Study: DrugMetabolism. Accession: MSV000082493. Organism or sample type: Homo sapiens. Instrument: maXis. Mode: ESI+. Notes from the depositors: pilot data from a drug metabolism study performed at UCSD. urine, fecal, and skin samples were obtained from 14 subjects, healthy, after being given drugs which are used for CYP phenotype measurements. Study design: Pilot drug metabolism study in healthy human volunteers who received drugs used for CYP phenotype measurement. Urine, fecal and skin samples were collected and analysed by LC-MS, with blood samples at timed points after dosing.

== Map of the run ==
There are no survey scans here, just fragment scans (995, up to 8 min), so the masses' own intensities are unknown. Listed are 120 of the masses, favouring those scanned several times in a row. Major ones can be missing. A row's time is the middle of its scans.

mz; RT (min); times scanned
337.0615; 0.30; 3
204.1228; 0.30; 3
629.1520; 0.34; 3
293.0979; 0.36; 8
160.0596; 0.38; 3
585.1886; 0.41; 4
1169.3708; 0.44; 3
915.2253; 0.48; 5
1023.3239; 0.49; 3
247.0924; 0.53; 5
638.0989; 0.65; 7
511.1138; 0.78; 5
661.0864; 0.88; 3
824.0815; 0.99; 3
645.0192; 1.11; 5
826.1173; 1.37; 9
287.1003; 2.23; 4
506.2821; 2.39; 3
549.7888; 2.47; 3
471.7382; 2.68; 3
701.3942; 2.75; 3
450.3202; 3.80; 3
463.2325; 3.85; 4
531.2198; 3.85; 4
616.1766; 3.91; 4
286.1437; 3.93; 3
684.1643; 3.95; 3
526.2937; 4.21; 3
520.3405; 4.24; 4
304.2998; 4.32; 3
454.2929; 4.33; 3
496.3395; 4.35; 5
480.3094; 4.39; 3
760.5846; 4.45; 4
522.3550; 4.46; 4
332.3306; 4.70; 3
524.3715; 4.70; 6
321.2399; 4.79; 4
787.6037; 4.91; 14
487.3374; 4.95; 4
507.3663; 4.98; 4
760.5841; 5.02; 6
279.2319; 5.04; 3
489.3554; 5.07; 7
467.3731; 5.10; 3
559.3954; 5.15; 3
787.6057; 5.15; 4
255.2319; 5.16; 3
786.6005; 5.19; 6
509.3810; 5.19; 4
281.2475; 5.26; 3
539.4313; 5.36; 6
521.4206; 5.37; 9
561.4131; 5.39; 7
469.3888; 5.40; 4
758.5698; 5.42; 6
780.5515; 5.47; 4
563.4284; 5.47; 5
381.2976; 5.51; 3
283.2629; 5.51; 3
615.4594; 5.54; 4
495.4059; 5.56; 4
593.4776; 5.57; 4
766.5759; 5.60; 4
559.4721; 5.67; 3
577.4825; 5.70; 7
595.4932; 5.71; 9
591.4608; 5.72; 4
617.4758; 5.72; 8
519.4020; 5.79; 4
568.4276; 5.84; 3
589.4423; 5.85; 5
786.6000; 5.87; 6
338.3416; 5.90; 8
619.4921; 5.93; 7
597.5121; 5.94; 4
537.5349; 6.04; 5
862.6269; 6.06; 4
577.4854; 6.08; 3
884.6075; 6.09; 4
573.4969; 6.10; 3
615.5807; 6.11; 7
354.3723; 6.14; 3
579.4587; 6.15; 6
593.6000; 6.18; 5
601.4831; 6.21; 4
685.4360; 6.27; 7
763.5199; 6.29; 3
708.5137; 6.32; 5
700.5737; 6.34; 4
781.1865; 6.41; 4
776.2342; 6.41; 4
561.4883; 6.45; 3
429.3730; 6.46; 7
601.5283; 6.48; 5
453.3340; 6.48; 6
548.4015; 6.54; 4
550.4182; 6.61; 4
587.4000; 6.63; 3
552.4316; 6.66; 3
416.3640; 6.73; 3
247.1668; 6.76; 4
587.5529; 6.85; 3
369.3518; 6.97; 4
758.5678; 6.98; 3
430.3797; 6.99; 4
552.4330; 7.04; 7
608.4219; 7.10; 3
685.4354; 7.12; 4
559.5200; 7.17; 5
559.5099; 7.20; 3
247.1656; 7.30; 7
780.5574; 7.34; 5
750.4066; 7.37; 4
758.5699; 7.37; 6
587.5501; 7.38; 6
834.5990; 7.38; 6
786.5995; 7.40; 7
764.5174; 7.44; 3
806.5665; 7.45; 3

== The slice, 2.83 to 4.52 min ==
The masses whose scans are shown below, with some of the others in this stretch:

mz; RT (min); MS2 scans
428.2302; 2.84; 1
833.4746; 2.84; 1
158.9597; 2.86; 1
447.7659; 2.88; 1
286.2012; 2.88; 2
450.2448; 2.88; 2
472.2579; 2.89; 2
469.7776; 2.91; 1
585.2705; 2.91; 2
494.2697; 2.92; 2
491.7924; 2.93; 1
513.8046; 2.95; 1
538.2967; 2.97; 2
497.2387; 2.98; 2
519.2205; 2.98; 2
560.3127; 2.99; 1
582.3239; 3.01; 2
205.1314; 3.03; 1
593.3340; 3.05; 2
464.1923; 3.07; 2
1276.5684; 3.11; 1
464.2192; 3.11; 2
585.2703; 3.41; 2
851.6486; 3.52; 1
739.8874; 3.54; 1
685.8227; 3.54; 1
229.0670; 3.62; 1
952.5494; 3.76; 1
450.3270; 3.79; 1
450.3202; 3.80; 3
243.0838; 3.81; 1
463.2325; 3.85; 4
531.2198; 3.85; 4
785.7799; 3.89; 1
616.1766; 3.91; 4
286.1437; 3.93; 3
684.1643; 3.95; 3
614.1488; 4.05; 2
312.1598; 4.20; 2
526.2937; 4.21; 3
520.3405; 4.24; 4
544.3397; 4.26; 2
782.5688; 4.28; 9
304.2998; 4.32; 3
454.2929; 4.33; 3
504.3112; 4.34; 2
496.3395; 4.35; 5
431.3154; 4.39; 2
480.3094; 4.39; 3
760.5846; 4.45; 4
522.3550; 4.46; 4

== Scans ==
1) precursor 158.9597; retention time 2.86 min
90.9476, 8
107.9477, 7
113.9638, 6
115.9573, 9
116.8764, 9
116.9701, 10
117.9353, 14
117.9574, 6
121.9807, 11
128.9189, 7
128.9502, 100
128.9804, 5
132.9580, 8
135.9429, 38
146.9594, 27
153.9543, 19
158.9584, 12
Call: Reads as inorganic or metal-containing ion.

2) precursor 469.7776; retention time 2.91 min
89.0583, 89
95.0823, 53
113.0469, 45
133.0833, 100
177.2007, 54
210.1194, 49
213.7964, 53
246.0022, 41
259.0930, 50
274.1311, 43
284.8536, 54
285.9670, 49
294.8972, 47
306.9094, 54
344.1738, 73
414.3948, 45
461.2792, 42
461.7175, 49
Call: Low-mass fragments fit 89.0583 C4H9O2+. No confident formula. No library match.

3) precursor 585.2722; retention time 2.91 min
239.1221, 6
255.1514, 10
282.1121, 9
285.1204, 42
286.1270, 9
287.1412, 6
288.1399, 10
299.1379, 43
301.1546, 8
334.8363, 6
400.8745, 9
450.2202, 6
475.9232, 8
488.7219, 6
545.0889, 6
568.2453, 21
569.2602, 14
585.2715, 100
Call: Tentative composition C33H37N4O6+. Likely class: Tetrapyrroles and derivatives.
Peaks: 239.1221 = C8H19N2O6+; 255.1514 = C9H23N2O6+; 282.1121 = C17H16NO3+; 286.1270 = C13H20NO6+; 287.1412 = C21H19O+; 299.1379 = C17H19N2O3+; 450.2202 = C29H28N3O2+ loss of C4H9NO4; 568.2453 = C33H34N3O6+ loss of NH3; 585.2715 = precursor

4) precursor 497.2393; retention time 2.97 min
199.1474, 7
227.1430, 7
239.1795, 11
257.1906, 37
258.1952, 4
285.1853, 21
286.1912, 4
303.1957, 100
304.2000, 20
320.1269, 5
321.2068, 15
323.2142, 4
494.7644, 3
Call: Likely formula C25H36O10 ([M+H]+, ion C25H37O10+).
Peaks: 199.1474 = C15H19+; 227.1430 = C16H19O+; 239.1795 = C18H23+; 257.1906 = C18H25O+; 285.1853 = C19H25O2+; 303.1957 = C19H27O3+ loss of C6H10O7; 321.2068 = C19H29O4+ loss of C6H8O6
Candidates for C25H36O10 [M+H]+, with the chance of each: Atractyligenin 2-glucuronide, C=C1C2CCC3C4(C)CC(OC5OC(C(=O)O)C(O)C(O)C5O)CC(C(=O)O)C4CCC3(C2)C1O 12%; other 88%

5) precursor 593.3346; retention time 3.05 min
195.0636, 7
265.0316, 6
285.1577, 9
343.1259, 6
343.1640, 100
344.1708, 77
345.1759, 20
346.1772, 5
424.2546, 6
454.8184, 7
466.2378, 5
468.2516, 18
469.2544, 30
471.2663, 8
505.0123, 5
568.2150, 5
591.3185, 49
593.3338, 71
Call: Tentative composition C33H45N4O6+. Likely class: Tetrapyrroles and derivatives.
Peaks: 285.1577 = C17H21N2O2+; 343.1259 = C18H19N2O5+; 343.1640 = C19H23N2O4+; 466.2378 = C31H32NO3+; 469.2544 = C28H37O6+ loss of C5H8N4; 471.2663 = C30H35N2O3+ loss of C3H10N2O3; 593.3338 = precursor
Candidates for C33H44N4O6 [M+H]+, with the chance of each: Urobilinogen, CCC1=C(C)C(Cc2[nH]c(Cc3[nH]c(CC4NC(=O)C(C)=C4CC)c(C)c3CCC(=O)O)c(CCC(=O)O)c2C)NC1=O 46%; other 54%

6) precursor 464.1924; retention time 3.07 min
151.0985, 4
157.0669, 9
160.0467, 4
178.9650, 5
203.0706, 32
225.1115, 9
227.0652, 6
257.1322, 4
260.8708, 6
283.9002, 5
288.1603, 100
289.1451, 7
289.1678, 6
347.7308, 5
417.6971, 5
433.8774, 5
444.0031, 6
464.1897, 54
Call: Likely formula C23H29NO9 ([M+H]+, ion C23H30NO9+). Likely class: Organooxygen compounds. This scan alone may not settle the call.
Peaks: 203.0706 = C12H11O3+; 225.1115 = C12H17O4+; 257.1322 = C20H17+; 288.1603 = C17H22NO3+ loss of C6H8O6; 464.1897 = precursor
Candidates for C23H29NO9 [M+H]+, with the chance of each: COc1cc(C=CC=CC(=O)N2CCCCC2)ccc1OC1OC(C(=O)O)C(O)C(O)C1O (in silico) 18%; other 82%

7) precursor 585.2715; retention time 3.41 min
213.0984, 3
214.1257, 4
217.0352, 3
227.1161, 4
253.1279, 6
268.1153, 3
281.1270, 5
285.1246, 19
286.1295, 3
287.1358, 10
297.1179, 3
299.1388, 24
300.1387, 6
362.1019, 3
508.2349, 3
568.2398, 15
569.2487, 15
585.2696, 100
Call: Tentative composition C33H37N4O6+.
Peaks: 213.0984 = C8H13N4O3+; 217.0352 = C9H5N4O3+; 227.1161 = C14H15N2O+; 253.1279 = C11H17N4O3+; 268.1153 = C13H18NO5+; 281.1270 = C17H17N2O2+; 297.1179 = C12H17N4O5+; 300.1387 = C21H18NO+; 362.1019 = C21H16NO5+; 568.2398 = C33H34N3O6+ loss of NH3; 585.2696 = precursor
Candidates for C33H36N4O6 [M+H]+, with the chance of each: C=CC1=C(C)C(=O)NC1=Cc1[nH]c(Cc2[nH]c(C=C3NC(=O)C(C)=C3C=C)c(C)c2CCC(=O)O)c(CCC(=O)O)c1C 9%; C=Cc1c(O)[nH]c(=Cc2[nH]c(Cc3[nH]c(C=c4[nH]c(O)c(C=C)c4=C)c(C)c3CCC(=O)O)c(CCC(=O)O)c2C)c1=C 4%; C=Cc1c(Cc2[nH]c(C=c3[nH]c(O)c(C)c3=CCC(=O)O)c(C)c2C=C)[nH]c(C=c2[nH]c(O)c(C)c2=CCC(=O)O)c1C 4%; other 83%

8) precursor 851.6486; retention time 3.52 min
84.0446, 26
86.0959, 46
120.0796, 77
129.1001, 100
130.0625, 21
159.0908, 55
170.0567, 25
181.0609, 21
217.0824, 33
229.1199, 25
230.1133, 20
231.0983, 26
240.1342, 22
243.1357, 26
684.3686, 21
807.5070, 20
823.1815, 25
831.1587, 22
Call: Low-mass fragments fit 86.0959 C5H12N+, 84.0446 C4H6NO+. No confident formula. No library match.

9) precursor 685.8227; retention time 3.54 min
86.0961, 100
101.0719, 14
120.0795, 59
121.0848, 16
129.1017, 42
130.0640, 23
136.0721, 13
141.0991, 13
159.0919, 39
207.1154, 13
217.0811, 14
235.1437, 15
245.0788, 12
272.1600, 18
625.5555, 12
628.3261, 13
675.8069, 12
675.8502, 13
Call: Low-mass fragments fit 101.0719 C4H9N2O+, 86.0961 C5H12N+. No confident formula. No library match.

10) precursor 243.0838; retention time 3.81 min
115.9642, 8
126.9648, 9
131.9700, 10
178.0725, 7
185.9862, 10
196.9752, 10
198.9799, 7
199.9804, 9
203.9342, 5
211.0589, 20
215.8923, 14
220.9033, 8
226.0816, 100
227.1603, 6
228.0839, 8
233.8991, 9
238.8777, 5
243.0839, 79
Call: Candidate ion formulas, none certain: C15H15OS+, score 0.15. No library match.

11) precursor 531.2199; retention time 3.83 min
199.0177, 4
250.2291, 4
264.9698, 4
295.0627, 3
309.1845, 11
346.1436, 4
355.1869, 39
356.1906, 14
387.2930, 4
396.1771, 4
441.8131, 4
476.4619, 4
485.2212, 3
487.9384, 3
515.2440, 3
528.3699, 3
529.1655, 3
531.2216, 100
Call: Tentative composition C26H36NaO10+.
Peaks: 309.1845 = C21H25O2+; 355.1869 = C20H28NaO4+ loss of C6H8O6; 531.2216 = precursor

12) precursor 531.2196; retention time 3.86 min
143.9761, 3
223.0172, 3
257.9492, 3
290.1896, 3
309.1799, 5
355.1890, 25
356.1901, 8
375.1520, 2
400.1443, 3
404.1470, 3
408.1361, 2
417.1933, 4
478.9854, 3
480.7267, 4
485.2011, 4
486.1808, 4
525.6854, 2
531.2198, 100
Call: Tentative composition C26H36NaO10+.
Peaks: 309.1799 = C19H26NaO2+; 417.1933 = C23H29O7+ loss of C3H7NaO3; 531.2198 = precursor

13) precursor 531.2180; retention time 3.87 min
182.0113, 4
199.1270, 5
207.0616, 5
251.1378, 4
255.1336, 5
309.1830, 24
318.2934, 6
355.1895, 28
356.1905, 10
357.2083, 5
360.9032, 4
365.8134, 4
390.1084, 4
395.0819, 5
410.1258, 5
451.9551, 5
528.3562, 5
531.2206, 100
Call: Tentative composition C26H36NaO10+.
Peaks: 207.0616 = C9H12NaO4+; 251.1378 = C16H20NaO+; 255.1336 = C15H20NaO2+; 531.2206 = precursor

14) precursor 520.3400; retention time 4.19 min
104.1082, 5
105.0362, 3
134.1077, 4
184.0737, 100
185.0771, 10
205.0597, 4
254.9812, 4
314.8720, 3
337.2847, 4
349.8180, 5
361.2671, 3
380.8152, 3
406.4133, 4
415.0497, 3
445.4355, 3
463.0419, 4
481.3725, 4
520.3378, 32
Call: Likely formula C26H50NO7P ([M+H]+, ion C26H51NO7P+). Likely class: Glycerophospholipids. This scan alone may not settle the call.
Peaks: 104.1082 = C5H14NO+; 205.0597 = C8H14O4P+; 520.3378 = precursor

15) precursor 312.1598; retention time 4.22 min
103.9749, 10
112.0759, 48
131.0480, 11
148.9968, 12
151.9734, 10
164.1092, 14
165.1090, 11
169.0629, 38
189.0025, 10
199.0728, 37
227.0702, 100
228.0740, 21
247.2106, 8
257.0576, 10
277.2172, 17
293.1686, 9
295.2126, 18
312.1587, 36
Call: Tentatively Piperettine, O=C(C=CC=CC=Cc1ccc2c(c1)OCO2)N1CCCCC1 (C19H21NO3, [M+H]+).
Peaks: 112.0759 = C6H10NO+; 131.0480 = C9H7O+ loss of C10H15NO2; 169.0629 = C12H9O+ loss of C7H13NO2; 199.0728 = C13H11O2+ loss of C6H11NO; 227.0702 = C14H11O3+ loss of C5H11N; 312.1587 = precursor
Candidates for C19H21NO3 [M+H]+, with the chance of each: Piperettine, O=C(C=CC=CC=Cc1ccc2c(c1)OCO2)N1CCCCC1 50%; other 50%

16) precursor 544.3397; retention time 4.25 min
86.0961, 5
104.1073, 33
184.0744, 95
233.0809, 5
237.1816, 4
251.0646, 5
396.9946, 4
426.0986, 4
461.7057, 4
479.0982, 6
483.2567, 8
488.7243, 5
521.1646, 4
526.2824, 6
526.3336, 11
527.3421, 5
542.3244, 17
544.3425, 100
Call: Fragments are those of a lysophosphatidylcholine. Mass fits LPC 20:4, C28H50NO7P, as [M+H]+. The chain is known only by its carbons and double bonds.
Peaks: 86.0961 = C5H12N+; 104.1073 = C5H14NO+; 233.0809 = C13H13O4+; 251.0646 = C9H16O6P+; 544.3425 = precursor

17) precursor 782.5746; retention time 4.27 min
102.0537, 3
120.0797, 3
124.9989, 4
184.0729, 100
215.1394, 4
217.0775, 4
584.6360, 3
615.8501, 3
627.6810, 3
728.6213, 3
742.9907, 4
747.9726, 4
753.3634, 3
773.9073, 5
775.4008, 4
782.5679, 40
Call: Tentative composition C44H81NO8P+.

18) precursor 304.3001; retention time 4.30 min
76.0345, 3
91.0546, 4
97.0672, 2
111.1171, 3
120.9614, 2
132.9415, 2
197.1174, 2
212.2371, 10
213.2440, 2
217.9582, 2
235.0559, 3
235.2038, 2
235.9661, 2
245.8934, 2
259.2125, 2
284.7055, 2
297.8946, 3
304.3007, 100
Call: Ion formula C21H38N+; adduct and structure open.

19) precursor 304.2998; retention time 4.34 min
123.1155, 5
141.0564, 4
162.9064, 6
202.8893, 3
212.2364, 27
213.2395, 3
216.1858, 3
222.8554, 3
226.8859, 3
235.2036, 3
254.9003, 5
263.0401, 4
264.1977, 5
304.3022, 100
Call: Candidate ion formulas, none certain: C21H38N+, score 0.20. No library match.

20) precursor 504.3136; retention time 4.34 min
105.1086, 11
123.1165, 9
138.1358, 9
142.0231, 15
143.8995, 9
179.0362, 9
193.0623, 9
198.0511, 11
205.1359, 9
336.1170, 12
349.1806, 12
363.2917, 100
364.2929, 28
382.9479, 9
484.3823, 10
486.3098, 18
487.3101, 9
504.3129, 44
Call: A weak lead: LPE 20:3, C25H46NO7P, [M+H]+. This scan alone may not settle the call.
Peaks: 123.1165 = C9H15+; 198.0511 = C5H13NO5P+; 336.1170 = C13H23NO7P+ loss of C12H24

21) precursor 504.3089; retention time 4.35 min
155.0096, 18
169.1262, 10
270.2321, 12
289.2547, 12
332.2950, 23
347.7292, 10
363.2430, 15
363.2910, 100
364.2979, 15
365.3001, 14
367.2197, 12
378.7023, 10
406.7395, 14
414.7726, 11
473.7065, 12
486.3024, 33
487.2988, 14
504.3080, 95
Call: Level 3: LPE 20:3 | C25H46NO7P | [M+H]+.
Peaks: 155.0096 = C3H8O5P+; 332.2950 = C22H38NO+ loss of C3H9O6P; 363.2910 = C23H39O3+ loss of C2H8NO4P; 364.2979 = C19H43NO3P+ loss of C6H4O4; 365.3001 = C23H41O3+ loss of C2H6NO4P; 367.2197 = C17H36O6P+ loss of C8H11NO; 504.3080 = precursor

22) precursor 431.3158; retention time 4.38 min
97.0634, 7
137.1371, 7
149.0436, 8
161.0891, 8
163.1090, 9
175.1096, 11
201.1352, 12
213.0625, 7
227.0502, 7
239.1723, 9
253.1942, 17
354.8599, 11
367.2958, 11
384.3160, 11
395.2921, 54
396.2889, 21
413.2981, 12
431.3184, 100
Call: Tentative composition C27H43O4+.

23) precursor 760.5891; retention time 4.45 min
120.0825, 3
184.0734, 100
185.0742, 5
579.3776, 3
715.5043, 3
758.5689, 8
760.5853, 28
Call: Likely formula C42H82NO8P ([M+H]+, ion C42H83NO8P+). Likely class: Glycerophospholipids.

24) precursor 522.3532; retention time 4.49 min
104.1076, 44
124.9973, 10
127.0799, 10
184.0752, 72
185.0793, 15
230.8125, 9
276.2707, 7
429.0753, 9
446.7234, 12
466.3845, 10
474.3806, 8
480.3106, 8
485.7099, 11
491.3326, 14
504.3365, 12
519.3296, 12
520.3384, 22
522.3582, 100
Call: Tentative composition C26H53NO7P+.

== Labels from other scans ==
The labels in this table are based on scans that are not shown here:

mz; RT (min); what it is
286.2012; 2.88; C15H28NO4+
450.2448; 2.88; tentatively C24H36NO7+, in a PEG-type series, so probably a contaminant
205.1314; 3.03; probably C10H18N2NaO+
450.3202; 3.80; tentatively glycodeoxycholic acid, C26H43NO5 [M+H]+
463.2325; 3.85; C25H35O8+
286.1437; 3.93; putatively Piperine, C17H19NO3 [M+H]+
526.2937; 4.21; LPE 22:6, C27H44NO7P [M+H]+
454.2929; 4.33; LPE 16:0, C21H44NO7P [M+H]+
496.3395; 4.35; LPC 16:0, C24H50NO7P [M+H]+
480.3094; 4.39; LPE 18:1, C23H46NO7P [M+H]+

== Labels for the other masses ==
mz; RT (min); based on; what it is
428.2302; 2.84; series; likely a PEG-type polymer or detergent, one of a series 44.026 Da apart in neutral mass
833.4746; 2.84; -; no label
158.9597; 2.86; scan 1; probably an inorganic or metal-containing ion
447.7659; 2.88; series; likely a PEG-type polymer or detergent, one of a series 44.026 Da apart in neutral mass
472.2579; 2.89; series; likely a PEG-type polymer or detergent, one of a series 44.026 Da apart in neutral mass
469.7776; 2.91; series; likely a PEG-type polymer or detergent, one of a series 44.026 Da apart in neutral mass
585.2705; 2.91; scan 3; tentatively C33H37N4O6+
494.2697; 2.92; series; likely a PEG-type polymer or detergent, one of a series 44.026 Da apart in neutral mass
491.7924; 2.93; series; likely a PEG-type polymer or detergent, one of a series 44.026 Da apart in neutral mass
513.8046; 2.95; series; likely a PEG-type polymer or detergent, one of a series 44.026 Da apart in neutral mass
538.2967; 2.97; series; likely a PEG-type polymer or detergent, one of a series 44.026 Da apart in neutral mass
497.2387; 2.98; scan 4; probably C25H36O10 [M+H]+
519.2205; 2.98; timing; probably [M+Na]+ of the molecule that gives 497.2387 (C25H36O10)
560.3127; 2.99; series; likely a PEG-type polymer or detergent, one of a series 44.026 Da apart in neutral mass
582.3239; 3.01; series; likely a PEG-type polymer or detergent, one of a series 44.026 Da apart in neutral mass
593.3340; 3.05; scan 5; tentatively C33H45N4O6+
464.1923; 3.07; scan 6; probably C23H29NO9 [M+H]+
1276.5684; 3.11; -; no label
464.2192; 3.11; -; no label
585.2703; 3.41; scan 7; tentatively C33H37N4O6+
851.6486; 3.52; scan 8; no label
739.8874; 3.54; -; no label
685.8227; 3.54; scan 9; no label
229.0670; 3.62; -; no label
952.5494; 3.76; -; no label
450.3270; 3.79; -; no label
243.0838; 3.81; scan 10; no label
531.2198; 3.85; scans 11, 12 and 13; tentatively C26H36NaO10+
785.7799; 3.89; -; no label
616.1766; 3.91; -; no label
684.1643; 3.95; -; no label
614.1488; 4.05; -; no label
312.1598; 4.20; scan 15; tentatively Piperettine, C19H21NO3 [M+H]+
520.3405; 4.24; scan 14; probably C26H50NO7P [M+H]+
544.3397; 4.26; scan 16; LPC 20:4, C28H50NO7P [M+H]+
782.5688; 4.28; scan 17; tentatively C44H81NO8P+
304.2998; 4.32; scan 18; probably C21H38N+
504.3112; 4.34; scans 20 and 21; LPE 20:3, C25H46NO7P [M+H]+
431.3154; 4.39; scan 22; tentatively C27H43O4+
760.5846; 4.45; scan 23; probably C42H82NO8P [M+H]+
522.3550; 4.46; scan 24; tentatively C26H53NO7P+

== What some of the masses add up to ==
- At 2.98 min, 2 masses probably come from one molecule, C25H36O10: 497.2387 [M+H]+ and 519.2205 [M+Na]+.